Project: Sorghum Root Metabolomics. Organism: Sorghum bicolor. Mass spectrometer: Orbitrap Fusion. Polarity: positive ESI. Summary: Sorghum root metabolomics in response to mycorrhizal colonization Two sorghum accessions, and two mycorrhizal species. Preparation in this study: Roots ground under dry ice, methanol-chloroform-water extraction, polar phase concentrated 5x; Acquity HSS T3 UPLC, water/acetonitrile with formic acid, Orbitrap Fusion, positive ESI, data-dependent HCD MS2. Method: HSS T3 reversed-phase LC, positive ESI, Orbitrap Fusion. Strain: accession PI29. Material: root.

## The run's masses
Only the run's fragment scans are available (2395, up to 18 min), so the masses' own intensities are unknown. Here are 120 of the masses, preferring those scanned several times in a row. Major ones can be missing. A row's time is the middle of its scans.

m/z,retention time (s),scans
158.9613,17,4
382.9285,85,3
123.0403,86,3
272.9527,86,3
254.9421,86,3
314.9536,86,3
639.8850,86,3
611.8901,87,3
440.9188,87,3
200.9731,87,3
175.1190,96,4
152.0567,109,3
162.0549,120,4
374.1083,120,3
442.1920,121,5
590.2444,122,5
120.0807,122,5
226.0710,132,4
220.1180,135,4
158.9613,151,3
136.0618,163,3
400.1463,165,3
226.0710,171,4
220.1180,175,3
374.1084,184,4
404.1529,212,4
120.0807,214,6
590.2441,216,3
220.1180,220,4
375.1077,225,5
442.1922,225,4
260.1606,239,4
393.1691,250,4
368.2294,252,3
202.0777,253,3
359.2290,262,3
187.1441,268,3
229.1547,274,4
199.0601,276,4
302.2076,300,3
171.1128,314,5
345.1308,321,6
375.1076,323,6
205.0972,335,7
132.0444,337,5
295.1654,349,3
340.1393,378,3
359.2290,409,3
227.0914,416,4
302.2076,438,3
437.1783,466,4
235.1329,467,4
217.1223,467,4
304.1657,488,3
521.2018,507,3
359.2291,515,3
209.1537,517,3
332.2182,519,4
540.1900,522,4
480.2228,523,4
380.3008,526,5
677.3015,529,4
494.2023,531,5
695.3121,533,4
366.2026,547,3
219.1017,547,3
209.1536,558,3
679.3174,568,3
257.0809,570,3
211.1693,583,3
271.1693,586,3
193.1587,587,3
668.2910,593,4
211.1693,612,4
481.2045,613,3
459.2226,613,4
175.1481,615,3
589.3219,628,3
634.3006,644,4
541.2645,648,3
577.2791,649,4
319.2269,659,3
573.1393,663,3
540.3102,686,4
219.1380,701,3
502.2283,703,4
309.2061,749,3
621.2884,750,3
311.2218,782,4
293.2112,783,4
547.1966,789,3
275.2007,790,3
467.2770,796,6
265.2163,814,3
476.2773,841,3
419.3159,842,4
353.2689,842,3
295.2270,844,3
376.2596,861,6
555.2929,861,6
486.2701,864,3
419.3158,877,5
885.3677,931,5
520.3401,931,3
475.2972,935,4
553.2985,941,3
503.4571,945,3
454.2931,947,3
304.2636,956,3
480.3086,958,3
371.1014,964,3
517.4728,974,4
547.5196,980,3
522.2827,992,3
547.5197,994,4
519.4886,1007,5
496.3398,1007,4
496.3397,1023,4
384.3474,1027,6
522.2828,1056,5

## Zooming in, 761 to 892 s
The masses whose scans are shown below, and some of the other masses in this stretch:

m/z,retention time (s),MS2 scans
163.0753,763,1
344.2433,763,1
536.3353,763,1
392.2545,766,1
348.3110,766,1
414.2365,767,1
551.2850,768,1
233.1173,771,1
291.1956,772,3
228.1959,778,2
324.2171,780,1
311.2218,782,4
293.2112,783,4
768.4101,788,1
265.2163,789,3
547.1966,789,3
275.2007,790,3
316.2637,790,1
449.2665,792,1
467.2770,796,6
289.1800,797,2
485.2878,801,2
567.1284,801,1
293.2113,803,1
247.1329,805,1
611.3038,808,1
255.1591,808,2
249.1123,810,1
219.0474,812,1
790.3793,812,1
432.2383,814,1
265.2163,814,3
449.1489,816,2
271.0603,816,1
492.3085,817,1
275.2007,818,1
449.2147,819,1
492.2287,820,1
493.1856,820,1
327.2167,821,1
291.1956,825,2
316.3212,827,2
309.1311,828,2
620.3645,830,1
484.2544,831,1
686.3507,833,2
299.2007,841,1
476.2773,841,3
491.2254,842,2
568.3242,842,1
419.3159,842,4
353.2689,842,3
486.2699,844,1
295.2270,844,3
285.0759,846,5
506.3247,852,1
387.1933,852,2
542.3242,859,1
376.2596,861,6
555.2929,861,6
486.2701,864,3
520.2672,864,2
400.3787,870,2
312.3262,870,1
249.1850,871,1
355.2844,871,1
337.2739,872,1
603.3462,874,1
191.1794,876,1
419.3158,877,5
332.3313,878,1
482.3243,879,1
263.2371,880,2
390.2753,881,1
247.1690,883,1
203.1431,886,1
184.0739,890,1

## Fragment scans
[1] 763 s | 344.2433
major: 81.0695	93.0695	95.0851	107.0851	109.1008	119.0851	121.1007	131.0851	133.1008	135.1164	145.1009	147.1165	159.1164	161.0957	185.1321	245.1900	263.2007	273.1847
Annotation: Ion C18H34NO5+, likely [M+NH4]+ of C18H30O5; structure open.
Peak assignments:
  273.1847 C18H25O2+
  263.2007 C17H27O2+
  245.1900 C17H25O+
  185.1321 C14H17+
  161.0957 C11H13O+
  159.1164 C12H15+
  147.1165 C11H15+
  145.1009 C11H13+
  135.1164 C10H15+
  133.1008 C10H13+
  131.0851 C10H11+
  121.1007 C9H13+
  119.0851 C9H11+
  109.1008 C8H13+
  107.0851 C8H11+
  95.0851 C7H11+
  93.0695 C7H9+
  81.0695 C6H9+

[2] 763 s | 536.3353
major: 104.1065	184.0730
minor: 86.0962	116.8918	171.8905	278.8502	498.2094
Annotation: Tentatively the lipid LPC 18:2;O (C26H50NO8P, [M+H]+).
Peak assignments:
  184.0730 C5H15NO4P+
  104.1065 C5H14NO+
  86.0962 C5H12N+

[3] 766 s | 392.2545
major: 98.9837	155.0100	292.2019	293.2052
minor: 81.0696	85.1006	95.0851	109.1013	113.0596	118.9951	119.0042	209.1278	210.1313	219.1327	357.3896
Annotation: The ion is C21H34N3O4+. This scan alone may not settle the call.

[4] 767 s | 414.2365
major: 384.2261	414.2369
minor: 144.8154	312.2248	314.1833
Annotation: The ion is C21H33N3NaO4+. Another ion of the same compound would help confirm this.

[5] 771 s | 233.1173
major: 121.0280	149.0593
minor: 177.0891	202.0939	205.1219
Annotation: The ion is C14H17O3+.
Peak assignments:
  205.1219 C13H17O2+ loss of CO
  149.0593 C9H9O2+ loss of C5H8O
  121.0280 C7H5O2+

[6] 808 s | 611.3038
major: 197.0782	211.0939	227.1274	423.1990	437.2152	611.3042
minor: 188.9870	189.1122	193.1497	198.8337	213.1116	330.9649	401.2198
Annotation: Best ion formula, uncertain: C29H48NaO12+.
Peak assignments:
  611.3042 C29H48NaO12+ precursor
  437.2152 C23H33O8+
  423.1990 C22H31O8+
  227.1274 C12H19O4+
  213.1116 C11H17O4+
  211.0939 C9H16NaO4+
  197.0782 C8H14NaO4+
  189.1122 C9H17O4+

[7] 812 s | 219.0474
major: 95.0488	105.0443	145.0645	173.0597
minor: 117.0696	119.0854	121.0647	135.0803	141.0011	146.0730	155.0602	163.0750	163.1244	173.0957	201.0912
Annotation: The ion is C12H11O2S+. Class: Benzene and substituted derivatives.
Peak assignments:
  173.0597 C11H9O2+ loss of CH2S
  145.0645 C10H9O+ loss of C2H2OS
  121.0647 C8H9O+ loss of C4H2OS
  119.0854 C9H11+ loss of C3O2S
  117.0696 C9H9+
  95.0488 C6H7O+

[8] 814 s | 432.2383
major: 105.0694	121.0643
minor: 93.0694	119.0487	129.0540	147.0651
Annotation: The ion is C24H34NO6+.
Peak assignments:
  129.0540 C6H9O3+
  121.0643 C8H9O+
  119.0487 C8H7O+
  105.0694 C8H9+
  93.0694 C7H9+

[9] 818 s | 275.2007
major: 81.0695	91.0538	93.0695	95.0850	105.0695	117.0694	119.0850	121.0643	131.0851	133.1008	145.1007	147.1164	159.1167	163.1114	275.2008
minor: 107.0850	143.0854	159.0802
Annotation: The ion is C18H27O2+.
Peak assignments:
  275.2008 C18H27O2+ precursor
  163.1114 C11H15O+
  159.1167 C12H15+
  159.0802 C11H11O+
  147.1164 C11H15+
  145.1007 C11H13+
  143.0854 C11H11+
  133.1008 C10H13+
  131.0851 C10H11+
  121.0643 C8H9O+
  119.0850 C9H11+
  117.0694 C9H9+
  107.0850 C8H11+
  105.0695 C8H9+
  95.0850 C7H11+
  93.0695 C7H9+
  91.0538 C7H7+
  81.0695 C6H9+

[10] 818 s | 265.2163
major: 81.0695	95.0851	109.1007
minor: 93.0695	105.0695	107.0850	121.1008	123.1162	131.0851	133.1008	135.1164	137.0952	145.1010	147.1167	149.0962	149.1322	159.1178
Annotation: The ion is C17H29O2+.
Peak assignments:
  149.1322 C11H17+
  149.0962 C10H13O+
  145.1010 C11H13+
  135.1164 C10H15+
  133.1008 C10H13+
  131.0851 C10H11+
  123.1162 C9H15+
  121.1008 C9H13+
  109.1007 C8H13+
  107.0850 C8H11+
  105.0695 C8H9+
  95.0851 C7H11+
  93.0695 C7H9+
  81.0695 C6H9+

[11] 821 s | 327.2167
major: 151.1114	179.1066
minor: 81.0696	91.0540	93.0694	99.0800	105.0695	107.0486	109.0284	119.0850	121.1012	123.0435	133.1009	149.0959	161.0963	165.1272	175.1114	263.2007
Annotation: The ion is C18H31O5+.
Peak assignments:
  263.2007 C17H27O2+ loss of CH2O2 + H2O
  179.1066 C11H15O2+
  175.1114 C12H15O+
  165.1272 C11H17O+
  161.0963 C11H13O+
  151.1114 C10H15O+
  149.0959 C10H13O+
  133.1009 C10H13+
  123.0435 C7H7O2+
  121.1012 C9H13+
  109.0284 C6H5O2+
  105.0695 C8H9+
  99.0800 C6H11O+
  93.0694 C7H9+

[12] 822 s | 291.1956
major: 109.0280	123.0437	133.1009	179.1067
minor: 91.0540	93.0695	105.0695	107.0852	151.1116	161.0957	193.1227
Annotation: The ion is C18H27O3+.
Peak assignments:
  193.1227 C12H17O2+ loss of C6H10O
  179.1067 C11H15O2+
  161.0957 C11H13O+
  133.1009 C10H13+
  123.0437 C7H7O2+
  109.0280 C6H5O2+
  105.0695 C8H9+

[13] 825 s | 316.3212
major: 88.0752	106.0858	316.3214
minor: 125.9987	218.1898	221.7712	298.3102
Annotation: The ion is C19H42NO2+.
Peak assignments:
  316.3214 C19H42NO2+ precursor
  298.3102 C19H40NO+ loss of H2O

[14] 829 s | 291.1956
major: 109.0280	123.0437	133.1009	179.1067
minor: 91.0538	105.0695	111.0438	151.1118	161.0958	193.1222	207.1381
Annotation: The ion is C18H27O3+.
Peak assignments:
  193.1222 C12H17O2+ loss of C6H10O
  179.1067 C11H15O2+
  133.1009 C10H13+
  123.0437 C7H7O2+
  109.0280 C6H5O2+
  105.0695 C8H9+

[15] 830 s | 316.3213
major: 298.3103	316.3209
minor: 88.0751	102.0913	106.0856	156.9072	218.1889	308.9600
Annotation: The ion is C19H42NO2+.
Peak assignments:
  316.3209 C19H42NO2+ precursor
  298.3103 C19H40NO+ loss of H2O

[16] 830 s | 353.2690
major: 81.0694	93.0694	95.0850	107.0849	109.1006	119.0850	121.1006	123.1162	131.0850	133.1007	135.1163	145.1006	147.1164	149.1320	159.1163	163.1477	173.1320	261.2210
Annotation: [M+H]+ of MG 18:3, C21H36O4.
Peak assignments:
  261.2210 C18H29O+ loss of C3H8O3
  173.1320 C13H17+
  163.1477 C12H19+
  159.1163 C12H15+
  149.1320 C11H17+
  147.1164 C11H15+
  145.1006 C11H13+
  135.1163 C10H15+
  133.1007 C10H13+
  131.0850 C10H11+
  123.1162 C9H15+
  121.1006 C9H13+
  119.0850 C9H11+
  109.1006 C8H13+
  107.0849 C8H11+
  95.0850 C7H11+
  93.0694 C7H9+
  81.0694 C6H9+

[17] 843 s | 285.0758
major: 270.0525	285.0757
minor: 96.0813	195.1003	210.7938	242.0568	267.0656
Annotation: The ion is C16H13O5+. May be an in-source fragment.
Peak assignments:
  285.0757 C16H13O5+ precursor
  270.0525 C15H10O5+•
  242.0568 C14H10O4+•

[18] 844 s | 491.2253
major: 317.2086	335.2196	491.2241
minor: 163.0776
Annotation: Best ion formula, uncertain: C24H36NaO9+. Another ion of the same compound would help confirm this.

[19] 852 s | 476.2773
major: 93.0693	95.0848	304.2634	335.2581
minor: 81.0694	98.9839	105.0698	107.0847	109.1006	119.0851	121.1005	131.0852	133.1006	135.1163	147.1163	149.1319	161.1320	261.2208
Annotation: Level 3: LPE 18:3 | C23H42NO7P | [M+H]+.
Peak assignments:
  335.2581 C21H35O3+
  304.2634 C20H34NO+
  261.2208 C18H29O+
  161.1320 C12H17+
  149.1319 C11H17+
  147.1163 C11H15+
  135.1163 C10H15+
  133.1006 C10H13+
  131.0852 C10H11+
  121.1005 C9H13+
  119.0851 C9H11+
  109.1006 C8H13+
  107.0847 C8H11+
  105.0698 C8H9+
  98.9839 H4O4P+
  95.0848 C7H11+
  93.0693 C7H9+
  81.0694 C6H9+

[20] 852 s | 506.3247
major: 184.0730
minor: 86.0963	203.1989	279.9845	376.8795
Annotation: The ion is C25H49NO7P+. Class: Glycerophospholipids.
Peak assignments:
  184.0730 C5H15NO4P+
  86.0963 C5H12N+

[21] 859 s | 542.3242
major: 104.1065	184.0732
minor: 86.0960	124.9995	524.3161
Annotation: Lipid: LPC 20:5 (C28H48NO7P, [M+H]+). The chain is known only by its carbons and double bonds.
Peak assignments:
  184.0732 C5H15NO4P+
  124.9995 C2H6O4P+
  104.1065 C5H14NO+
  86.0960 C5H12N+

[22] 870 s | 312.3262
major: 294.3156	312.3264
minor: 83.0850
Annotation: The ion is C20H42NO+.
Peak assignments:
  312.3264 C20H42NO+ precursor
  294.3156 C20H40N+ loss of H2O
  83.0850 C6H11+

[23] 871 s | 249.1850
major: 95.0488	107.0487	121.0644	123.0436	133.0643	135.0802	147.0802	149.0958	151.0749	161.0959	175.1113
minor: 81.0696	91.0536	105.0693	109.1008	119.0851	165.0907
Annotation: Ion C16H25O2+, likely [M+H]+ of C16H24O2; structure open. Class: Organooxygen compounds.
Peak assignments:
  175.1113 C12H15O+ loss of C4H10O
  165.0907 C10H13O2+ loss of C6H12
  161.0959 C11H13O+ loss of C5H12O
  151.0749 C9H11O2+ loss of C7H14
  149.0958 C10H13O+
  147.0802 C10H11O+
  135.0802 C9H11O+
  133.0643 C9H9O+
  123.0436 C7H7O2+
  121.0644 C8H9O+
  119.0851 C9H11+
  109.1008 C8H13+
  107.0487 C7H7O+
  105.0693 C8H9+
  95.0488 C6H7O+
  91.0536 C7H7+
  81.0696 C6H9+

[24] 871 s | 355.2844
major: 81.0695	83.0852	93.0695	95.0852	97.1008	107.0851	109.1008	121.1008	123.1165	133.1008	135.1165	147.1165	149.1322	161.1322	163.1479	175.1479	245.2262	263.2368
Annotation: The ion is C21H39O4+.
Peak assignments:
  263.2368 C18H31O+ loss of C3H8O3
  245.2262 C18H29+
  175.1479 C13H19+
  163.1479 C12H19+
  161.1322 C12H17+
  149.1322 C11H17+
  147.1165 C11H15+
  135.1165 C10H15+
  133.1008 C10H13+
  123.1165 C9H15+
  121.1008 C9H13+
  109.1008 C8H13+
  107.0851 C8H11+
  97.1008 C7H13+
  95.0852 C7H11+
  93.0695 C7H9+
  83.0852 C6H11+
  81.0695 C6H9+

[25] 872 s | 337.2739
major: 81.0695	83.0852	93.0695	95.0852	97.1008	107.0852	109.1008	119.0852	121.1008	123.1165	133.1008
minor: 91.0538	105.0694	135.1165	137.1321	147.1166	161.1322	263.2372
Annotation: The ion is C21H37O3+.
Peak assignments:
  263.2372 C18H31O+ loss of C3H6O2
  161.1322 C12H17+
  147.1166 C11H15+
  137.1321 C10H17+
  135.1165 C10H15+
  133.1008 C10H13+
  123.1165 C9H15+
  121.1008 C9H13+
  119.0852 C9H11+
  109.1008 C8H13+
  107.0852 C8H11+
  105.0694 C8H9+
  97.1008 C7H13+
  95.0852 C7H11+
  93.0695 C7H9+
  91.0538 C7H7+
  83.0852 C6H11+
  81.0695 C6H9+

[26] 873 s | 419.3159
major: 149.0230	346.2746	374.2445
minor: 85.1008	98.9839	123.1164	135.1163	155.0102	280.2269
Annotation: Ion C26H43O4+, likely [M+H]+ of C26H42O4; structure open. Class: Benzene and substituted derivatives.
Peak assignments:
  149.0230 C8H5O3+
  123.1164 C9H15+
  85.1008 C6H13+

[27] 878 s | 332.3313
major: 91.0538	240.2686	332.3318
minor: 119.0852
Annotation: Benzyl-dimethyl-tetradecylammonium, CCCCCCCCCCCCCC[N+](C)(C)Cc1ccccc1 or a close isomer (C23H42N, [M]+).
Peak assignments:
  332.3318 C23H42N+ precursor
  240.2686 C16H34N+ loss of C7H8
  91.0538 C7H7+

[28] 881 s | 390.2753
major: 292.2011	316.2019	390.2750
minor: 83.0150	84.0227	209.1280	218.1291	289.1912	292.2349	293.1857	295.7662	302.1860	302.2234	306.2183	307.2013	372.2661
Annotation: Ion C22H36N3O3+, likely [M+H]+ of C22H35N3O3; structure open.
Peak assignments:
  390.2750 C22H36N3O3+ precursor
  316.2019 C18H26N3O2+ loss of C4H10O
  307.2013 C17H27N2O3+ loss of C5H9N
  306.2183 C19H30O3+•
  302.1860 C17H24N3O2+ loss of C5H12O
  293.1857 C16H25N2O3+ loss of C6H11N
  292.2011 C16H26N3O2+ loss of C6H10O
  289.1912 C17H25N2O2+
  209.1280 C11H17N2O2+
Candidates for C22H35N3O3 [M+H]+, with the chance of each:
  CCC(C)(C)C(=O)Nc1cc(NC(=O)C(C)(C)C)cc(NC(=O)C(C)(C)C)c1: 0.15
  CC(C)(C)CC(=O)Nc1cc(NC(=O)C(C)(C)C)cc(NC(=O)C(C)(C)C)c1: 0.09
  not listed: 0.76

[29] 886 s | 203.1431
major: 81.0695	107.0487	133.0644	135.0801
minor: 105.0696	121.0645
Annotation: The ion is C14H19O+.
Peak assignments:
  135.0801 C9H11O+ loss of C5H8
  133.0644 C9H9O+ loss of C5H10
  121.0645 C8H9O+ loss of C6H10
  107.0487 C7H7O+ loss of C7H12
  105.0696 C8H9+ loss of C6H10O
  81.0695 C6H9+

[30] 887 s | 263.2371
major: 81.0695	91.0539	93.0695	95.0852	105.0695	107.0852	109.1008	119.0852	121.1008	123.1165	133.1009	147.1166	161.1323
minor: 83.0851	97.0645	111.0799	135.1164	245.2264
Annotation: The ion is C18H31O+. Class: Fatty Acyls.
Peak assignments:
  245.2264 C18H29+ loss of H2O
  161.1323 C12H17+
  147.1166 C11H15+
  135.1164 C10H15+
  133.1009 C10H13+
  123.1165 C9H15+
  121.1008 C9H13+
  119.0852 C9H11+
  111.0799 C7H11O+
  109.1008 C8H13+
  107.0852 C8H11+
  105.0695 C8H9+
  97.0645 C6H9O+
  95.0852 C7H11+
  93.0695 C7H9+
  91.0539 C7H7+
  83.0851 C6H11+
  81.0695 C6H9+

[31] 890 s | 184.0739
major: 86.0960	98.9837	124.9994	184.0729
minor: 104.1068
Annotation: Best structure, with high confidence: Phosphocholine, C[N+](C)(C)CCOP(=O)([O-])O (C5H15NO4P, [M]+).
Peak assignments:
  184.0729 C5H15NO4P+ precursor
  124.9994 C2H6O4P+ loss of C3H9N
  104.1068 C5H14NO+ choline
  98.9837 H4O4P+ loss of C5H11N
  86.0960 C5H12N+ loss of H3PO4
Candidates for C5H14NO4P [M]+, with the chance of each:
  Phosphocholine, C[N+](C)(C)CCOP(=O)([O-])O: 0.96
  not listed: 0.04

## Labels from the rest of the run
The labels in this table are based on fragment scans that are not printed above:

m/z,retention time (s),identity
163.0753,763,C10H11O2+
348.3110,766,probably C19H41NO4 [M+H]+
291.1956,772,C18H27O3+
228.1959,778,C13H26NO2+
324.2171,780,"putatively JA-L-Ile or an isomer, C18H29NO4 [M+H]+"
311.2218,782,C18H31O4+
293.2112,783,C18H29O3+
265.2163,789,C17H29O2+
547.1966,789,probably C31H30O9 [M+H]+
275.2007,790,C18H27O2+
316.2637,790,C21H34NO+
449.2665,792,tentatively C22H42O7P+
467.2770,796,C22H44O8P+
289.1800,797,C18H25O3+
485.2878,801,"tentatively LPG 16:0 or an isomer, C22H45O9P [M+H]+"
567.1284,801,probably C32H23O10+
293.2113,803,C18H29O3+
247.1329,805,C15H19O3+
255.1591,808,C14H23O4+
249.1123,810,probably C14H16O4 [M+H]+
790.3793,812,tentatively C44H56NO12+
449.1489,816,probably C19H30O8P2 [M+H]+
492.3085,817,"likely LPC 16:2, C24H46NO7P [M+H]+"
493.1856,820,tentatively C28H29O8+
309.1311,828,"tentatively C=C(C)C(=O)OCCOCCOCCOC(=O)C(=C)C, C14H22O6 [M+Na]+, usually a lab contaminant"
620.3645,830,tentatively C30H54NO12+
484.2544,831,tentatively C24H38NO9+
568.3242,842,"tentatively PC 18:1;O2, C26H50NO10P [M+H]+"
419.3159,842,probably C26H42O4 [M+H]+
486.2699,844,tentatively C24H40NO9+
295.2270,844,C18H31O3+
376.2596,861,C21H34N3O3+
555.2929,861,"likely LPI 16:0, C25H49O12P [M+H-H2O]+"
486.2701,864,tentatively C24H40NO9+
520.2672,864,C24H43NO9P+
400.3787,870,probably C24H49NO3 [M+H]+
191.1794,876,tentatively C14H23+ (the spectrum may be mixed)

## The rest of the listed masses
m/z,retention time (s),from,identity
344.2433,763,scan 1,probably C18H30O5 [M+NH4]+
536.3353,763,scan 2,"tentatively LPC 18:2;O, C26H50NO8P [M+H]+"
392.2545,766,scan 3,probably C21H34N3O4+
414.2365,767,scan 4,probably C21H33N3NaO4+
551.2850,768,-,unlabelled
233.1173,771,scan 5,C14H17O3+
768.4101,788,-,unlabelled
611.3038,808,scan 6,tentatively C29H48NaO12+
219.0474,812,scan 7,C12H11O2S+
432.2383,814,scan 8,C24H34NO6+
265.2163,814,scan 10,C17H29O2+
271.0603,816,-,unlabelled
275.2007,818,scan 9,C18H27O2+
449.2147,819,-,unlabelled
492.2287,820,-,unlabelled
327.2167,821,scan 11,C18H31O5+
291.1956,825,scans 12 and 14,C18H27O3+
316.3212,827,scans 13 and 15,C19H42NO2+
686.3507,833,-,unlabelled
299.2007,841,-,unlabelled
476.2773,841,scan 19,"LPE 18:3, C23H42NO7P [M+H]+"
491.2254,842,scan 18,tentatively C24H36NaO9+
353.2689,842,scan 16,"MG 18:3, C21H36O4 [M+H]+"
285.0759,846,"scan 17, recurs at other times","C16H13O5+ (perhaps background, or a peak's tail)"
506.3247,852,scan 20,C25H49NO7P+
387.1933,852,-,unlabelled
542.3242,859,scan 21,"LPC 20:5, C28H48NO7P [M+H]+"
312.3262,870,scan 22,C20H42NO+
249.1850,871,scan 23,probably C16H24O2 [M+H]+
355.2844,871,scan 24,C21H39O4+
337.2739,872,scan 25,C21H37O3+
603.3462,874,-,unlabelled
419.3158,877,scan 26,probably C26H42O4 [M+H]+
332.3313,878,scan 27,"Benzyl-dimethyl-tetradecylammonium or an isomer, C23H42N [M]+, usually a lab contaminant"
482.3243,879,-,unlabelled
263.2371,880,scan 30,C18H31O+
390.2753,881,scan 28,probably C22H35N3O3 [M+H]+
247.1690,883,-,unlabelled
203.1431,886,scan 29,C14H19O+
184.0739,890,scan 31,"Phosphocholine, C5H15NO4P [M]+"